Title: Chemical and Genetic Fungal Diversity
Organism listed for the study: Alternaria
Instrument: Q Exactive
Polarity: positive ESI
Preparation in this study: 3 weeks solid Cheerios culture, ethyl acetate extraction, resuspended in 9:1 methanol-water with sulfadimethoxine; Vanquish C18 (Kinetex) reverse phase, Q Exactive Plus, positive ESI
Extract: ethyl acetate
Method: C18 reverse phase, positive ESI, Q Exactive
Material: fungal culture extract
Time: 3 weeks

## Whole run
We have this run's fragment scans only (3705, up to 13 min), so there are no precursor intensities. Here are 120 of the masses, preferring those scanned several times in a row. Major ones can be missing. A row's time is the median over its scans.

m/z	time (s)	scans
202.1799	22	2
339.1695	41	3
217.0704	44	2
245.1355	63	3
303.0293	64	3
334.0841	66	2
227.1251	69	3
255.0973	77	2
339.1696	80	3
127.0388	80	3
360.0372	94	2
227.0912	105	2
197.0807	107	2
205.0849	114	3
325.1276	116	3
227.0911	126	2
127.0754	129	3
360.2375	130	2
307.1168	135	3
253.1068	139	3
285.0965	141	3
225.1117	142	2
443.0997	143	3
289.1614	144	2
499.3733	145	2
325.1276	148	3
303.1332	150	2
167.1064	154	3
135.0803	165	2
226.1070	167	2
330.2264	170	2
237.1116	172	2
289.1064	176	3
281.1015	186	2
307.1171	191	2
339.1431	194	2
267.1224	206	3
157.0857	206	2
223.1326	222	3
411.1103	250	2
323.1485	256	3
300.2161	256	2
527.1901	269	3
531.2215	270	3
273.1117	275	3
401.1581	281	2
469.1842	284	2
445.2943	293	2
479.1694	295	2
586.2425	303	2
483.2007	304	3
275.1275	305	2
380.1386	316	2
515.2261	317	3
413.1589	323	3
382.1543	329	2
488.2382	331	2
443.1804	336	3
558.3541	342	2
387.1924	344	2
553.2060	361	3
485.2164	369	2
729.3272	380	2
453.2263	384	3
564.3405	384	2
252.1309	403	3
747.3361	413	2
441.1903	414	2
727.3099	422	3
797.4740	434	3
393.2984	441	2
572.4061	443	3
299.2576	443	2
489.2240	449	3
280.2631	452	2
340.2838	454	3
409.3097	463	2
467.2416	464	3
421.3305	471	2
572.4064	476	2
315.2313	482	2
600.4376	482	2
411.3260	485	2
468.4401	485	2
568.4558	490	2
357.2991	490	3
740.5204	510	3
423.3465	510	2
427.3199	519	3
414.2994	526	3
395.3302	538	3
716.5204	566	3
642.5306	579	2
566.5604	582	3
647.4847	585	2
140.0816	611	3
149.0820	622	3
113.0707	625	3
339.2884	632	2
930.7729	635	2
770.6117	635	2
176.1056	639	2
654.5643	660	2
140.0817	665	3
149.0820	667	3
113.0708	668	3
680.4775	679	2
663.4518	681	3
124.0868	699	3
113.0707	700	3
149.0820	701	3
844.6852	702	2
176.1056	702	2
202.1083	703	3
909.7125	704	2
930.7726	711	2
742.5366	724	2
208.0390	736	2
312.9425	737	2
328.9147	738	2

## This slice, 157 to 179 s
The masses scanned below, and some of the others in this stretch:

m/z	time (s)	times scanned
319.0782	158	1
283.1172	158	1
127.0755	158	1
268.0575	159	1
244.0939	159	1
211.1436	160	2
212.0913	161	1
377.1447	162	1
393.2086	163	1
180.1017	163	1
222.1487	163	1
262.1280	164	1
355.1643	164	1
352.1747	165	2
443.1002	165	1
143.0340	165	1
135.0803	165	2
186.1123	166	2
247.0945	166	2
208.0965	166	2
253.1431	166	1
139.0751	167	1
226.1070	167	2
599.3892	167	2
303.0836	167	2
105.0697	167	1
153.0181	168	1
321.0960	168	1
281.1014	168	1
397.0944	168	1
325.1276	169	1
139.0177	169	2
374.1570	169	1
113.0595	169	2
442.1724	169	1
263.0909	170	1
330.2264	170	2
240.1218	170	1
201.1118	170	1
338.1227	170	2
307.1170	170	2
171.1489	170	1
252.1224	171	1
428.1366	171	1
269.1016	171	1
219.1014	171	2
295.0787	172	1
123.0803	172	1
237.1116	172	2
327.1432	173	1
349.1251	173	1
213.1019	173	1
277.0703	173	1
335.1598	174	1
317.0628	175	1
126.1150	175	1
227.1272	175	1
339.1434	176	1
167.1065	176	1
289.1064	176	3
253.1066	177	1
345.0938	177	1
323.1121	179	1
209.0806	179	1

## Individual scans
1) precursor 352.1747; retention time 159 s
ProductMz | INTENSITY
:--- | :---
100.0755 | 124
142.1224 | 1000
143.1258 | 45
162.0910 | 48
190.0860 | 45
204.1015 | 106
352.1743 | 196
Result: Ion formula probably C18H26NO6+. (p = 0.84).
Assigned peaks:
  100.0755 = C5H10NO+
  142.1224 = C8H16NO+
  162.0910 = C10H12NO+
  190.0860 = C11H12NO2+
  204.1015 = C12H14NO2+
  352.1743 = C18H26NO6+ (precursor)

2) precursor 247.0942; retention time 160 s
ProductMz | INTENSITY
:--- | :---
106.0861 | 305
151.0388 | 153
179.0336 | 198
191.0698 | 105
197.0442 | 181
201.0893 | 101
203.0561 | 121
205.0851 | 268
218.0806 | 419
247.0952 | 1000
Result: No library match. No formula scored well. Mass differences fit CH2O2 to 201.0893. By mass alone: 106.0861 C4H12NO2+.

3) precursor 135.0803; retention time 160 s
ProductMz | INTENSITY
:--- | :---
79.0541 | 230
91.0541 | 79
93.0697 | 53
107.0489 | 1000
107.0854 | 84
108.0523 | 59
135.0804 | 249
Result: Ion formula C9H11O+; adduct and structure open. (p = 1.00).
Assigned peaks:
  79.0541 = C6H7+ loss of C3H4O
  91.0541 = C7H7+ loss of C2H4O
  93.0697 = C7H9+ loss of C2H2O
  107.0489 = C7H7O+ loss of C2H4
  107.0854 = C8H11+ loss of CO
  135.0804 = C9H11O+ (precursor)

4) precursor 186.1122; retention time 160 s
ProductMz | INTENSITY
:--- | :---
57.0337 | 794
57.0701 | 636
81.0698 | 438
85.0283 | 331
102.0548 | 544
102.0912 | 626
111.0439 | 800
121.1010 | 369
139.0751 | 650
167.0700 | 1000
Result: Ion C9H16NO3+, likely [M+H]+ of C9H15NO3; structure open. (p = 0.82).
Assigned peaks:
  57.0337 = C3H5O+
  57.0701 = C4H9+
  81.0698 = C6H9+
  85.0283 = C4H5O2+
  102.0548 = C4H8NO2+ loss of C5H8O
  102.0912 = C5H12NO+ loss of C4H4O2
  111.0439 = C6H7O2+ loss of C3H9NO
  139.0751 = C8H11O2+ loss of CH5NO

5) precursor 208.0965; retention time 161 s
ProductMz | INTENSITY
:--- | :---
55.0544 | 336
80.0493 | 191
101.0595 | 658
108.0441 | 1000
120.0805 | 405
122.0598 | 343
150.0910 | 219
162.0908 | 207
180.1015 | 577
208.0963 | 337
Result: Ion formula C11H14NO3+; adduct and structure open. (p = 0.99).
Assigned peaks:
  55.0544 = C4H7+
  80.0493 = C5H6N+
  101.0595 = C5H9O2+
  108.0441 = C6H6NO+
  120.0805 = C8H10N+ loss of C3H4O3
  122.0598 = C7H8NO+ loss of C4H6O2
  150.0910 = C9H12NO+ loss of C2H2O2
  162.0908 = C10H12NO+ loss of CH2O2
  180.1015 = C10H14NO2+ loss of CO
  208.0963 = C11H14NO3+ (precursor)

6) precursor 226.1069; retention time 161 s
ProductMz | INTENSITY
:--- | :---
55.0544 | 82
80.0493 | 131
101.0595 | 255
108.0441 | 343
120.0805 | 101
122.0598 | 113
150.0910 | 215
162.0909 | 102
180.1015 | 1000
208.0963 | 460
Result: Ion C11H16NO4+, likely [M+H]+ of C11H15NO4; structure open. (p = 1.00).
Possible structures for C11H15NO4 [M+H]+ (probability):
  5-[2-formyl-5-(hydroxymethyl)pyrrol-1-yl]pentanoic acid, O=Cc1ccc(CO)n1CCCCC(=O)O (in silico), p=0.11
  none of these, p=0.89
Assigned peaks:
  55.0544 = C4H7+
  80.0493 = C5H6N+
  101.0595 = C5H9O2+
  108.0441 = C6H6NO+
  120.0805 = C8H10N+
  122.0598 = C7H8NO+
  150.0910 = C9H12NO+ loss of C2H4O3
  162.0909 = C10H12NO+ loss of CH2O2 + H2O
  180.1015 = C10H14NO2+ loss of CH2O2
  208.0963 = C11H14NO3+ loss of H2O

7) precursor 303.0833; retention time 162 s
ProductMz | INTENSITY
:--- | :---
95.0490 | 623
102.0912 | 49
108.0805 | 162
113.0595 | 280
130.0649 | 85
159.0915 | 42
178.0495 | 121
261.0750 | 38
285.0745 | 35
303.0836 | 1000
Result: Ion formula probably C14H16NaO6+. This scan alone may not settle the call. (p = 0.81).
Assigned peaks:
  95.0490 = C6H7O+
  113.0595 = C6H9O2+
  261.0750 = C14H13O5+
  303.0836 = C14H16NaO6+ (precursor)

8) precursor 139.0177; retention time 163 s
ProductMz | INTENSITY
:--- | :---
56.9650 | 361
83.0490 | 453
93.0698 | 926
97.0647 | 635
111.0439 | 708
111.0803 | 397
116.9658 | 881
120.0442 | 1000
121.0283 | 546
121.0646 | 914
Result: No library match. No formula scored well.

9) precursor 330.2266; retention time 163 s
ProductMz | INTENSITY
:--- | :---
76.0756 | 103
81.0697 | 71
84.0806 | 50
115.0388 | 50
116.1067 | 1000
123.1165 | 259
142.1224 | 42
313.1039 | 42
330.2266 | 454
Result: Ion C17H32NO5+, likely [M+H]+ of C17H31NO5; structure open. (p = 0.97). Class: Fatty Acyls.
Possible structures for C17H31NO5 [M+H]+ (probability):
  COCCN1C(C)(C)CC(OC(=O)CCCC(=O)O)CC1(C)C (in silico), p=0.09
  COCCN1C(C)(C)CC(OC(=O)CCC(=O)OC)CC1(C)C (in silico), p=0.06
  none of these, p=0.85
Assigned peaks:
  76.0756 = C3H10NO+
  81.0697 = C6H9+
  84.0806 = C5H10N+
  115.0388 = C5H7O3+
  116.1067 = C6H14NO+
  123.1165 = C9H15+
  142.1224 = C8H16NO+
  330.2266 = C17H32NO5+ (precursor)

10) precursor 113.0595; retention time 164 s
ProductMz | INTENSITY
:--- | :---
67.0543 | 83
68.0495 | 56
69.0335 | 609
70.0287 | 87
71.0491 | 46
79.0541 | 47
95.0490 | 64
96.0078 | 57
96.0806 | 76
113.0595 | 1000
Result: Ion formula C6H9O2+; adduct and structure open. (p = 1.00).
Possible structures for C6H10O3 [M+H-H2O]+ (probability):
  (Hydroxyethyl)methacrylate, C=C(C)C(=O)OCCO, p=0.14
  none of these, p=0.86
Assigned peaks:
  67.0543 = C5H7+ loss of CH2O2
  69.0335 = C4H5O+ loss of C2H4O
  71.0491 = C4H7O+ loss of C2H2O
  95.0490 = C6H7O+ loss of H2O
  113.0595 = C6H9O2+ (precursor)

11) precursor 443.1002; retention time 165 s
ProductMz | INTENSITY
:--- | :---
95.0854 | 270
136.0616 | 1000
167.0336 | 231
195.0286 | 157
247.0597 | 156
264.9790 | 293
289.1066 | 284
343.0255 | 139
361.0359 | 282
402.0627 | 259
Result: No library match. No formula scored well. By mass alone: 136.0616 C5H6N5+, 95.0854 C7H11+.

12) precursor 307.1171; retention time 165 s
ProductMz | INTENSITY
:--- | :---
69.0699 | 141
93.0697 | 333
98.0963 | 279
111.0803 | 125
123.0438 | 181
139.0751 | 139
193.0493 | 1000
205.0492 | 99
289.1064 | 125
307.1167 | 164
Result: Ion formula C16H19O6+; adduct and structure open. (p = 1.00).
Assigned peaks:
  69.0699 = C5H9+
  93.0697 = C7H9+
  111.0803 = C7H11O+
  123.0438 = C7H7O2+
  139.0751 = C8H11O2+
  193.0493 = C10H9O4+
  205.0492 = C11H9O4+
  289.1064 = C16H17O5+ loss of H2O
  307.1167 = C16H19O6+ (precursor)

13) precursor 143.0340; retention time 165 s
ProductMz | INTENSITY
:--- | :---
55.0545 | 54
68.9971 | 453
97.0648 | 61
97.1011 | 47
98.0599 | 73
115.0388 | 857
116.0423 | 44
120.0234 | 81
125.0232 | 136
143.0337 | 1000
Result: Ion C6H7O4+, likely [M+H]+ of C6H6O4; structure open. (p = 0.78).
Assigned peaks:
  55.0545 = C4H7+ loss of C2O4
  68.9971 = C3HO2+ loss of C3H6O2
  115.0388 = C5H7O3+ loss of CO
  125.0232 = C6H5O3+ loss of H2O
  143.0337 = C6H7O4+ (precursor)

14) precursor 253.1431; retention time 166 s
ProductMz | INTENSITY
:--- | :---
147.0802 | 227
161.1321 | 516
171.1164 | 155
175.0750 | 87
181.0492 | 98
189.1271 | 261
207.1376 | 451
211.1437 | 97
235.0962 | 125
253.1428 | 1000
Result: Best formula C14H20O4 as [M+H]+; not identified further.
Assigned peaks:
  147.0802 = C10H11O+
  161.1321 = C12H17+ loss of C2H4O4
  171.1164 = C13H15+
  175.0750 = C11H11O2+
  181.0492 = C9H9O4+ loss of C5H12
  189.1271 = C13H17O+ loss of CH2O2 + H2O
  207.1376 = C13H19O2+ loss of CH2O2
  253.1428 = C14H21O4+ (precursor)

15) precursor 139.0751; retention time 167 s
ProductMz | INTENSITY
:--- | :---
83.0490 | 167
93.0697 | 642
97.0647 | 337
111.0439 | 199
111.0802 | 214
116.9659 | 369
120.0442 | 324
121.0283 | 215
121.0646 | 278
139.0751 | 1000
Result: Ion formula C8H11O2+; adduct and structure open. (p = 0.98).
Assigned peaks:
  83.0490 = C5H7O+ loss of C3H4O
  93.0697 = C7H9+ loss of CH2O2
  97.0647 = C6H9O+ loss of C2H2O
  111.0439 = C6H7O2+ loss of C2H4
  111.0802 = C7H11O+ loss of CO
  121.0646 = C8H9O+ loss of H2O
  139.0751 = C8H11O2+ (precursor)

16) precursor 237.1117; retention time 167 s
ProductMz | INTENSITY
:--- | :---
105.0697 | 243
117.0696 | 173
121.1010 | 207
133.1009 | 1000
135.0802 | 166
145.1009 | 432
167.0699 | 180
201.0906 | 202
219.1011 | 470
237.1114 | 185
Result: Ion C13H17O4+, likely [M+H]+ of C13H16O4; structure open. (p = 0.89).
Assigned peaks:
  105.0697 = C8H9+
  117.0696 = C9H9+
  121.1010 = C9H13+
  133.1009 = C10H13+
  135.0802 = C9H11O+
  145.1009 = C11H13+ loss of C2H4O4
  167.0699 = C9H11O3+ loss of C4H6O
  201.0906 = C13H13O2+ loss of 2 H2O
  219.1011 = C13H15O3+ loss of H2O
  237.1114 = C13H17O4+ (precursor)

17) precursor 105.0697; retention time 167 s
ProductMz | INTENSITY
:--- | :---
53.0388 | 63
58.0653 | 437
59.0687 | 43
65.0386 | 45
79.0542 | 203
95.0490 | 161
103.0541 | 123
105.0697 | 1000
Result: Ion formula C8H9+; adduct and structure open.

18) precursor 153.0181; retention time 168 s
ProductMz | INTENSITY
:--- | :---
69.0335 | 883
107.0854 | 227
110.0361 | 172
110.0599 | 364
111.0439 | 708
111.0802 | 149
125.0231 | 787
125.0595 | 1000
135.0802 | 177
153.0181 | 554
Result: Ion formula C7H5O4+; adduct and structure open. Much of the strong signal is not assigned to this ion.

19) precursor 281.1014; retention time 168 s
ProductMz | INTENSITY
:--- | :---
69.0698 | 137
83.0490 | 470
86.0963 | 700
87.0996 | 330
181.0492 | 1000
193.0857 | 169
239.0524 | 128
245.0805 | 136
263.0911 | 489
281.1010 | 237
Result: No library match. No formula scored well. Mass differences fit H2O to 263.0911, 2 H2O to 245.0805. By mass alone: 86.0963 C5H12N+, 83.0490 C5H7O+, 69.0698 C5H9+.

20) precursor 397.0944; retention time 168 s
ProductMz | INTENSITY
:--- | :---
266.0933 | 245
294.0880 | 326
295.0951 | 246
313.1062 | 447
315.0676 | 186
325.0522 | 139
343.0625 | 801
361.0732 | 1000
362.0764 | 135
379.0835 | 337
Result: Likely metal adduct ion. (p = 0.51)

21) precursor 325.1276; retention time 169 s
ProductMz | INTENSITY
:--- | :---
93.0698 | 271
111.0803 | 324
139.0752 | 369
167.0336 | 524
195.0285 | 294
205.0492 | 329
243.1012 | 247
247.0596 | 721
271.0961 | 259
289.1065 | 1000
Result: Ion C16H21O7+, likely [M+H]+ of C16H20O7; structure open. (p = 1.00).
Assigned peaks:
  93.0698 = C7H9+
  111.0803 = C7H11O+
  139.0752 = C8H11O2+
  167.0336 = C8H7O4+
  195.0285 = C9H7O5+
  205.0492 = C11H9O4+
  243.1012 = C15H15O3+
  247.0596 = C13H11O5+
  271.0961 = C16H15O4+ loss of 3 H2O
  289.1065 = C16H17O5+ loss of 2 H2O

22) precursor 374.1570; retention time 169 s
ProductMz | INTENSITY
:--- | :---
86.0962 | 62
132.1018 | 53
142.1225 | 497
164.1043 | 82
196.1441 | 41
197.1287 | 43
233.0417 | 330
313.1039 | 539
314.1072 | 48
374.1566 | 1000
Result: Ion formula probably C18H25NNaO6+. (p = 0.61).
Assigned peaks:
  86.0962 = C5H12N+
  132.1018 = C6H14NO2+
  142.1225 = C8H16NO+
  164.1043 = C8H15NNaO+
  233.0417 = C10H10NaO5+
  313.1039 = C16H18NaO5+ loss of C2H7NO
  374.1566 = C18H25NNaO6+ (precursor)

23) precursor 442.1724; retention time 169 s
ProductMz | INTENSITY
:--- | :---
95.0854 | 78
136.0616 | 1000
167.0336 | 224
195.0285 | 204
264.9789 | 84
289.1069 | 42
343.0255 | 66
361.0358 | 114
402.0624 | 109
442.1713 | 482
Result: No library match. No formula scored well. By mass alone: 136.0616 C5H6N5+, 95.0854 C7H11+.

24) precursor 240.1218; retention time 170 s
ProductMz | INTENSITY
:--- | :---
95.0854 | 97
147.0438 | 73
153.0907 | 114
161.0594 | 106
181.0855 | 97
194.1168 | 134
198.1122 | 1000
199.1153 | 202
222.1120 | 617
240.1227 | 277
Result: Ion formula probably C12H18NO4+. This scan alone may not settle the call. (p = 0.77).
Assigned peaks:
  95.0854 = C7H11+
  147.0438 = C9H7O2+
  153.0907 = C9H13O2+ loss of C3H5NO2
  161.0594 = C10H9O2+
  181.0855 = C10H13O3+ loss of C2H5NO
  194.1168 = C11H16NO2+ loss of CH2O2
  198.1122 = C10H16NO3+ loss of C2H2O
  222.1120 = C12H16NO3+ loss of H2O
  240.1227 = C12H18NO4+ (precursor)

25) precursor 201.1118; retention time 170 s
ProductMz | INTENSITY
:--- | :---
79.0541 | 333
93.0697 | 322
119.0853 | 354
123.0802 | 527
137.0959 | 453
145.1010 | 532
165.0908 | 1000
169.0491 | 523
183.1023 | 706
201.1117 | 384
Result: Ion formula C10H17O4+; adduct and structure open. (p = 0.99).
Possible structures for C10H16O4 [M+H]+ (probability):
  Isopatriscabrol, CC1C(=O)OCC2C1CC(O)C2(C)O, p=0.10
  4-(2,2-dimethyl-5-oxooxolan-3-yl)butanoic acid, CC1(C)OC(=O)CC1CCCC(=O)O, p=0.04
  none of these, p=0.86
Assigned peaks:
  79.0541 = C6H7+
  93.0697 = C7H9+
  119.0853 = C9H11+
  123.0802 = C8H11O+ loss of C2H6O3
  137.0959 = C9H13O+ loss of CH2O2 + H2O
  165.0908 = C10H13O2+ loss of 2 H2O
  201.1117 = C10H17O4+ (precursor)

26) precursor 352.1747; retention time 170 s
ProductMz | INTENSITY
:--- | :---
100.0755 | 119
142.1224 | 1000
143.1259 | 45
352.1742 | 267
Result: Ion formula probably C18H26NO6+. (p = 0.84).
Assigned peaks:
  100.0755 = C5H10NO+
  142.1224 = C8H16NO+
  352.1742 = C18H26NO6+ (precursor)

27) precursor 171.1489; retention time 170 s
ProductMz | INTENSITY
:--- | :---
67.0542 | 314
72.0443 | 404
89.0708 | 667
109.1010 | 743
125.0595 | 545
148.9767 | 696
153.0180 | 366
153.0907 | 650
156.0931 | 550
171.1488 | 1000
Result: Ion C9H19N2O+, likely [M+H]+ of C9H18N2O; structure open.

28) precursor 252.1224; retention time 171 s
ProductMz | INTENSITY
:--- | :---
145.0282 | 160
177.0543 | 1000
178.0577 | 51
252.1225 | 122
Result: Ion formula C13H18NO4+; adduct and structure open. (p = 0.97). Class: Cinnamic acids and derivatives.
Assigned peaks:
  177.0543 = C10H9O3+ loss of C3H9NO
  252.1225 = C13H18NO4+ (precursor)

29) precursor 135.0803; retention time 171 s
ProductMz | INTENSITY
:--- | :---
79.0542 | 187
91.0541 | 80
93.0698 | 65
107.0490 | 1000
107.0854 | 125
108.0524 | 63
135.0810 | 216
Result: Ion formula C9H11O+; adduct and structure open. (p = 1.00).
Assigned peaks:
  79.0542 = C6H7+ loss of C3H4O
  91.0541 = C7H7+ loss of C2H4O
  93.0698 = C7H9+ loss of C2H2O
  107.0490 = C7H7O+ loss of C2H4
  107.0854 = C8H11+ loss of CO
  135.0810 = C9H11O+ (precursor)

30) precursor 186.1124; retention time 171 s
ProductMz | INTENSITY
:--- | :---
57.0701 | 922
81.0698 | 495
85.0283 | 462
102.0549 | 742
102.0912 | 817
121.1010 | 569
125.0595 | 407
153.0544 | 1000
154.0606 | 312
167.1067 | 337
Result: Ion C9H16NO3+, likely [M+H]+ of C9H15NO3; structure open. This scan alone may not settle the call. (p = 0.77).
Possible structures for C9H15NO3 [M+H]+ (probability):
  CC(=O)CC(=O)NC(=O)CC(C)C (in silico), p=0.06
  2-methyl-N-(3-oxobutanoyl)butanamide, CCC(C)C(=O)NC(=O)CC(C)=O, p=0.05
  N-(3-oxobutanoyl)pentanamide, CCCCC(=O)NC(=O)CC(C)=O, p=0.04
  none of these, p=0.85
Assigned peaks:
  57.0701 = C4H9+
  81.0698 = C6H9+
  85.0283 = C4H5O2+
  102.0549 = C4H8NO2+ loss of C5H8O
  102.0912 = C5H12NO+ loss of C4H4O2
  125.0595 = C7H9O2+ loss of C2H7NO

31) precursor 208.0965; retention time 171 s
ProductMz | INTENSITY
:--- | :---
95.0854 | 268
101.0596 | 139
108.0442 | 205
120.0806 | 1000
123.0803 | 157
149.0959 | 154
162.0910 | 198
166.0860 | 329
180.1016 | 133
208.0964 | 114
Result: Ion C11H14NO3+, likely [M+H]+ of C11H13NO3; structure open. (p = 0.77).
Possible structures for C11H13NO3 [M+H]+ (probability):
  N-acetylphenylalanine, CC(=O)NC(Cc1ccccc1)C(=O)O, p=0.17
  none of these, p=0.83
Assigned peaks:
  95.0854 = C7H11+
  101.0596 = C5H9O2+
  108.0442 = C6H6NO+
  120.0806 = C8H10N+ loss of C3H4O3
  123.0803 = C8H11O+ loss of C3H3NO2
  149.0959 = C10H13O+ loss of CHNO2
  162.0910 = C10H12NO+ loss of CH2O2
  166.0860 = C9H12NO2+ loss of C2H2O
  180.1016 = C10H14NO2+ loss of CO
  208.0964 = C11H14NO3+ (precursor)

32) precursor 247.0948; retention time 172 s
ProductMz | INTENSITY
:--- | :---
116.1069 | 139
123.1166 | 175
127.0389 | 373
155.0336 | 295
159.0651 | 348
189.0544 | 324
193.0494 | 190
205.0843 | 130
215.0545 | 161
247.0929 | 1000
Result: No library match. No formula scored well. Mass differences fit C2H2O to 205.0843. By mass alone: 159.0651 C7H11O4+, 155.0336 C7H7O4+, 127.0389 C6H7O3+, 123.1166 C9H15+, 116.1069 C6H14NO+.

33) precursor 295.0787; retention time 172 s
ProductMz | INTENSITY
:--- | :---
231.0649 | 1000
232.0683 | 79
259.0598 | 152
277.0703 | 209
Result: Ion formula probably C14H15O7+. (p = 0.69).
Assigned peaks:
  231.0649 = C13H11O4+ loss of CH2O2 + H2O
  259.0598 = C14H11O5+ loss of 2 H2O
  277.0703 = C14H13O6+ loss of H2O

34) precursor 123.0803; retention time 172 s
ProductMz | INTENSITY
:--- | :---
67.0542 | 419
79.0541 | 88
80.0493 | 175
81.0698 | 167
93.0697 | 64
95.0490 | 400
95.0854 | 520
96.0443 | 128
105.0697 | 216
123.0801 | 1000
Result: Ion formula C8H11O+; adduct and structure open. (p = 1.00).
Assigned peaks:
  67.0542 = C5H7+ loss of C3H4O
  79.0541 = C6H7+ loss of C2H4O
  81.0698 = C6H9+ loss of C2H2O
  93.0697 = C7H9+ loss of CH2O
  95.0490 = C6H7O+ loss of C2H4
  95.0854 = C7H11+ loss of CO
  105.0697 = C8H9+ loss of H2O
  123.0801 = C8H11O+ (precursor)

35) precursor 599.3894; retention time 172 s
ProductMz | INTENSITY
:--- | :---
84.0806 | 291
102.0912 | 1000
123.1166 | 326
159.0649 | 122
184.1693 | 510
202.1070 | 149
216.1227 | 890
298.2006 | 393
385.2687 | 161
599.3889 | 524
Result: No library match. Candidate ion formulas, none certain: C31H55N2O9+, score 0.67. Under C31H55N2O9+: fragments: 385.2687 C20H37N2O5+, 298.2006 C16H28NO4+, 216.1227 C10H18NO4+, 202.1070 C9H16NO4+, 184.1693 C11H22NO+, 159.0649 C7H11O4+, 123.1166 C9H15+, 102.0912 C5H12NO+, 84.0806 C5H10N+.

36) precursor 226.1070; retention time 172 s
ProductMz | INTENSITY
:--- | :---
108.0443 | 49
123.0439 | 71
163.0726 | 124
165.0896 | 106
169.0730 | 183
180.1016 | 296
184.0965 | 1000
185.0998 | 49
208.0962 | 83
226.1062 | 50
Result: Ion C11H16NO4+, likely [M+H]+ of C11H15NO4; structure open. (p = 0.90).
Assigned peaks:
  108.0443 = C6H6NO+
  123.0439 = C7H7O2+
  169.0730 = C8H11NO3+•
  180.1016 = C10H14NO2+ loss of CH2O2
  184.0965 = C9H14NO3+ loss of C2H2O
  208.0962 = C11H14NO3+ loss of H2O
  226.1062 = C11H16NO4+ (precursor)

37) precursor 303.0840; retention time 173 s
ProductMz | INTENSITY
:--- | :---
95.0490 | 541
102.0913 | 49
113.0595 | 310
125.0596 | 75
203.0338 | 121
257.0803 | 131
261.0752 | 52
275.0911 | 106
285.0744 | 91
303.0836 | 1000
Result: Ion formula probably C14H16NaO6+. This ion alone may not settle the call. (p = 0.84).
Assigned peaks:
  95.0490 = C6H7O+
  113.0595 = C6H9O2+
  125.0596 = C7H9O2+
  203.0338 = C11H7O4+
  261.0752 = C14H13O5+
  303.0836 = C14H16NaO6+ (precursor)

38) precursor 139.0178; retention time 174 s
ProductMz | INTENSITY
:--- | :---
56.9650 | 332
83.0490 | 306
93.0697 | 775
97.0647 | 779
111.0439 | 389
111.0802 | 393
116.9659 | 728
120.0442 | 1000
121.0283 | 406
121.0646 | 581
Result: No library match. No formula scored well.

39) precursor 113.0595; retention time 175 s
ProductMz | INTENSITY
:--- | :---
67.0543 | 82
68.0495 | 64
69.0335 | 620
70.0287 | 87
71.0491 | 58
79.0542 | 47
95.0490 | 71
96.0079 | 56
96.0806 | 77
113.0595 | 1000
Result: Ion formula C6H9O2+; adduct and structure open. Possibly formed in the source. (p = 1.00).
Assigned peaks:
  67.0543 = C5H7+ loss of CH2O2
  69.0335 = C4H5O+ loss of C2H4O
  71.0491 = C4H7O+ loss of C2H2O
  95.0490 = C6H7O+ loss of H2O
  113.0595 = C6H9O2+ (precursor)

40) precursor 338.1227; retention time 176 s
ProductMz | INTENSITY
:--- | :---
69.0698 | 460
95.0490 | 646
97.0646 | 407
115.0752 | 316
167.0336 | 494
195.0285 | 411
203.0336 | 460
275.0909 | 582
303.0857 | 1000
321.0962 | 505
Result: Ion formula C16H20NO7+; adduct and structure open. (p = 1.00).
Assigned peaks:
  69.0698 = C5H9+
  95.0490 = C6H7O+
  97.0646 = C6H9O+
  115.0752 = C6H11O2+
  167.0336 = C8H7O4+
  195.0285 = C9H7O5+
  203.0336 = C11H7O4+
  275.0909 = C15H15O5+ loss of CH5NO2
  303.0857 = C16H15O6+ loss of H2O + NH3
  321.0962 = C16H17O7+ loss of NH3

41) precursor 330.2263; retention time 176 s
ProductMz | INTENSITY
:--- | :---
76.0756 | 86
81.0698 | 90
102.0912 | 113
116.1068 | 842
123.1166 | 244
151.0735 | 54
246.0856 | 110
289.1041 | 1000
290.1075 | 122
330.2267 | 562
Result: Ion formula probably C17H32NO5+. This scan alone may not settle the call.

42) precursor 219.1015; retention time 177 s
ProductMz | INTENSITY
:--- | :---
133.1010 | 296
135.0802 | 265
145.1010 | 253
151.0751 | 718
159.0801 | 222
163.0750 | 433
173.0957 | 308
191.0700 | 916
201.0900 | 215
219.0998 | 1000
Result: Elutes with scan 16, and the two masses fit one molecule, C13H16O4, as [M+H]+ there and [M+H-H2O]+ here. That would make the ion C13H15O3+.
Assigned peaks:
  133.1010 = C10H13+ loss of C3H2O3
  135.0802 = C9H11O+ loss of C4H4O2
  145.1010 = C11H13+ loss of C2H2O3
  151.0751 = C9H11O2+ loss of C4H4O
  159.0801 = C11H11O+ loss of C2H4O2
  163.0750 = C10H11O2+ loss of C3H4O
  173.0957 = C12H13O+ loss of CH2O2
  191.0700 = C11H11O3+ loss of C2H4
  201.0900 = C13H13O2+ loss of H2O
  219.0998 = C13H15O3+ (precursor)

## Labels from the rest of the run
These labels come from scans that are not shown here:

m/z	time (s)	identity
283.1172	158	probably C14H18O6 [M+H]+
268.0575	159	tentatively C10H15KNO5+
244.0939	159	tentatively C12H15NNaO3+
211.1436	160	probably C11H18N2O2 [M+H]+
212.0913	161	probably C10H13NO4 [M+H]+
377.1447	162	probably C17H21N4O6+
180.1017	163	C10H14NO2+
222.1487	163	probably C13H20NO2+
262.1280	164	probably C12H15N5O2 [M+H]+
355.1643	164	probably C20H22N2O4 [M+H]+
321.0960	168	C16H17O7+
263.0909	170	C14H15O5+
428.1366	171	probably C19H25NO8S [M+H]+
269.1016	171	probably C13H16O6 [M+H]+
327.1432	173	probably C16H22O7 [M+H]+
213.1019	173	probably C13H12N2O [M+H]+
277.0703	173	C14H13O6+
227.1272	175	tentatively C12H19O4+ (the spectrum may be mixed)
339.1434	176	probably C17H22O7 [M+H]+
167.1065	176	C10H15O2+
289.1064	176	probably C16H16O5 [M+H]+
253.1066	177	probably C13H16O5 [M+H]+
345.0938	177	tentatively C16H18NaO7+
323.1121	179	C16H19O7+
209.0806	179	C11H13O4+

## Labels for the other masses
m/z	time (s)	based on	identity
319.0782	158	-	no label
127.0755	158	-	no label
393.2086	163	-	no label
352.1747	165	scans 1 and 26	tentatively C18H26NO6+
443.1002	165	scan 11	no label
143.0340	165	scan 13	probably C6H6O4 [M+H]+
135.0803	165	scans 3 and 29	C9H11O+
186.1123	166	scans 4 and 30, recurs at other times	probably C9H15NO3 [M+H]+ (perhaps background, or a peak's tail)
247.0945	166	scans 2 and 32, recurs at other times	no label (perhaps background, or a peak's tail)
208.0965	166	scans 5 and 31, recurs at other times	probably C11H13NO3 [M+H]+ (perhaps background, or a peak's tail)
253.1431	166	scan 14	probably C14H20O4 [M+H]+
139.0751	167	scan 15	C8H11O2+
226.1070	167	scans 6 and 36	probably C11H15NO4 [M+H]+
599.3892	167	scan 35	no label
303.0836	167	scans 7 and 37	tentatively C14H16NaO6+
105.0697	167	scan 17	probably C8H9+
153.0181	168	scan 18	probably C7H5O4+ (the spectrum may be mixed)
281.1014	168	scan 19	no label
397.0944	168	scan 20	probably a metal adduct ion
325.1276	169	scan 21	probably C16H20O7 [M+H]+
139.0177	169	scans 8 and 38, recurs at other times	no label (perhaps background, or a peak's tail)
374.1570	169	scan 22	tentatively C18H25NNaO6+
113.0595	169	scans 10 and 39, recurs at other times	C6H9O2+ (perhaps background, or a peak's tail)
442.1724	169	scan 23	no label
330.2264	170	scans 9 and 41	probably C17H31NO5 [M+H]+
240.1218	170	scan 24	tentatively C12H18NO4+
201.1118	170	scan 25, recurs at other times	C10H17O4+ (perhaps background, or a peak's tail)
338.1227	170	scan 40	C16H20NO7+
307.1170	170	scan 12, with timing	probably [M+H-H2O]+ of the molecule that gives 325.1276 (C16H20O7)
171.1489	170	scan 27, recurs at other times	probably C9H18N2O [M+H]+ (perhaps background, or a peak's tail)
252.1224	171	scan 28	C13H18NO4+
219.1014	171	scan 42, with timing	probably [M+H-H2O]+ of the molecule that gives 237.1116 (C13H16O4)
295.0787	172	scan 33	tentatively C14H15O7+
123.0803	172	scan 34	C8H11O+
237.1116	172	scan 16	probably C13H16O4 [M+H]+
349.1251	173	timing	probably [M+Na]+ of the molecule that gives 327.1432 (C16H22O7)
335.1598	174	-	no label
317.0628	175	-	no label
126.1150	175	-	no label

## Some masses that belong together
- At 169 s, 2 masses probably come from one molecule, C16H20O7: 325.1276 [M+H]+ and 307.1170 [M+H-H2O]+.
- At 172 s, 2 masses probably come from one molecule, C13H16O4: 237.1116 [M+H]+ and 219.1014 [M+H-H2O]+.
- At 173 s, 2 masses probably come from one molecule, C16H22O7: 327.1432 [M+H]+ and 349.1251 [M+Na]+.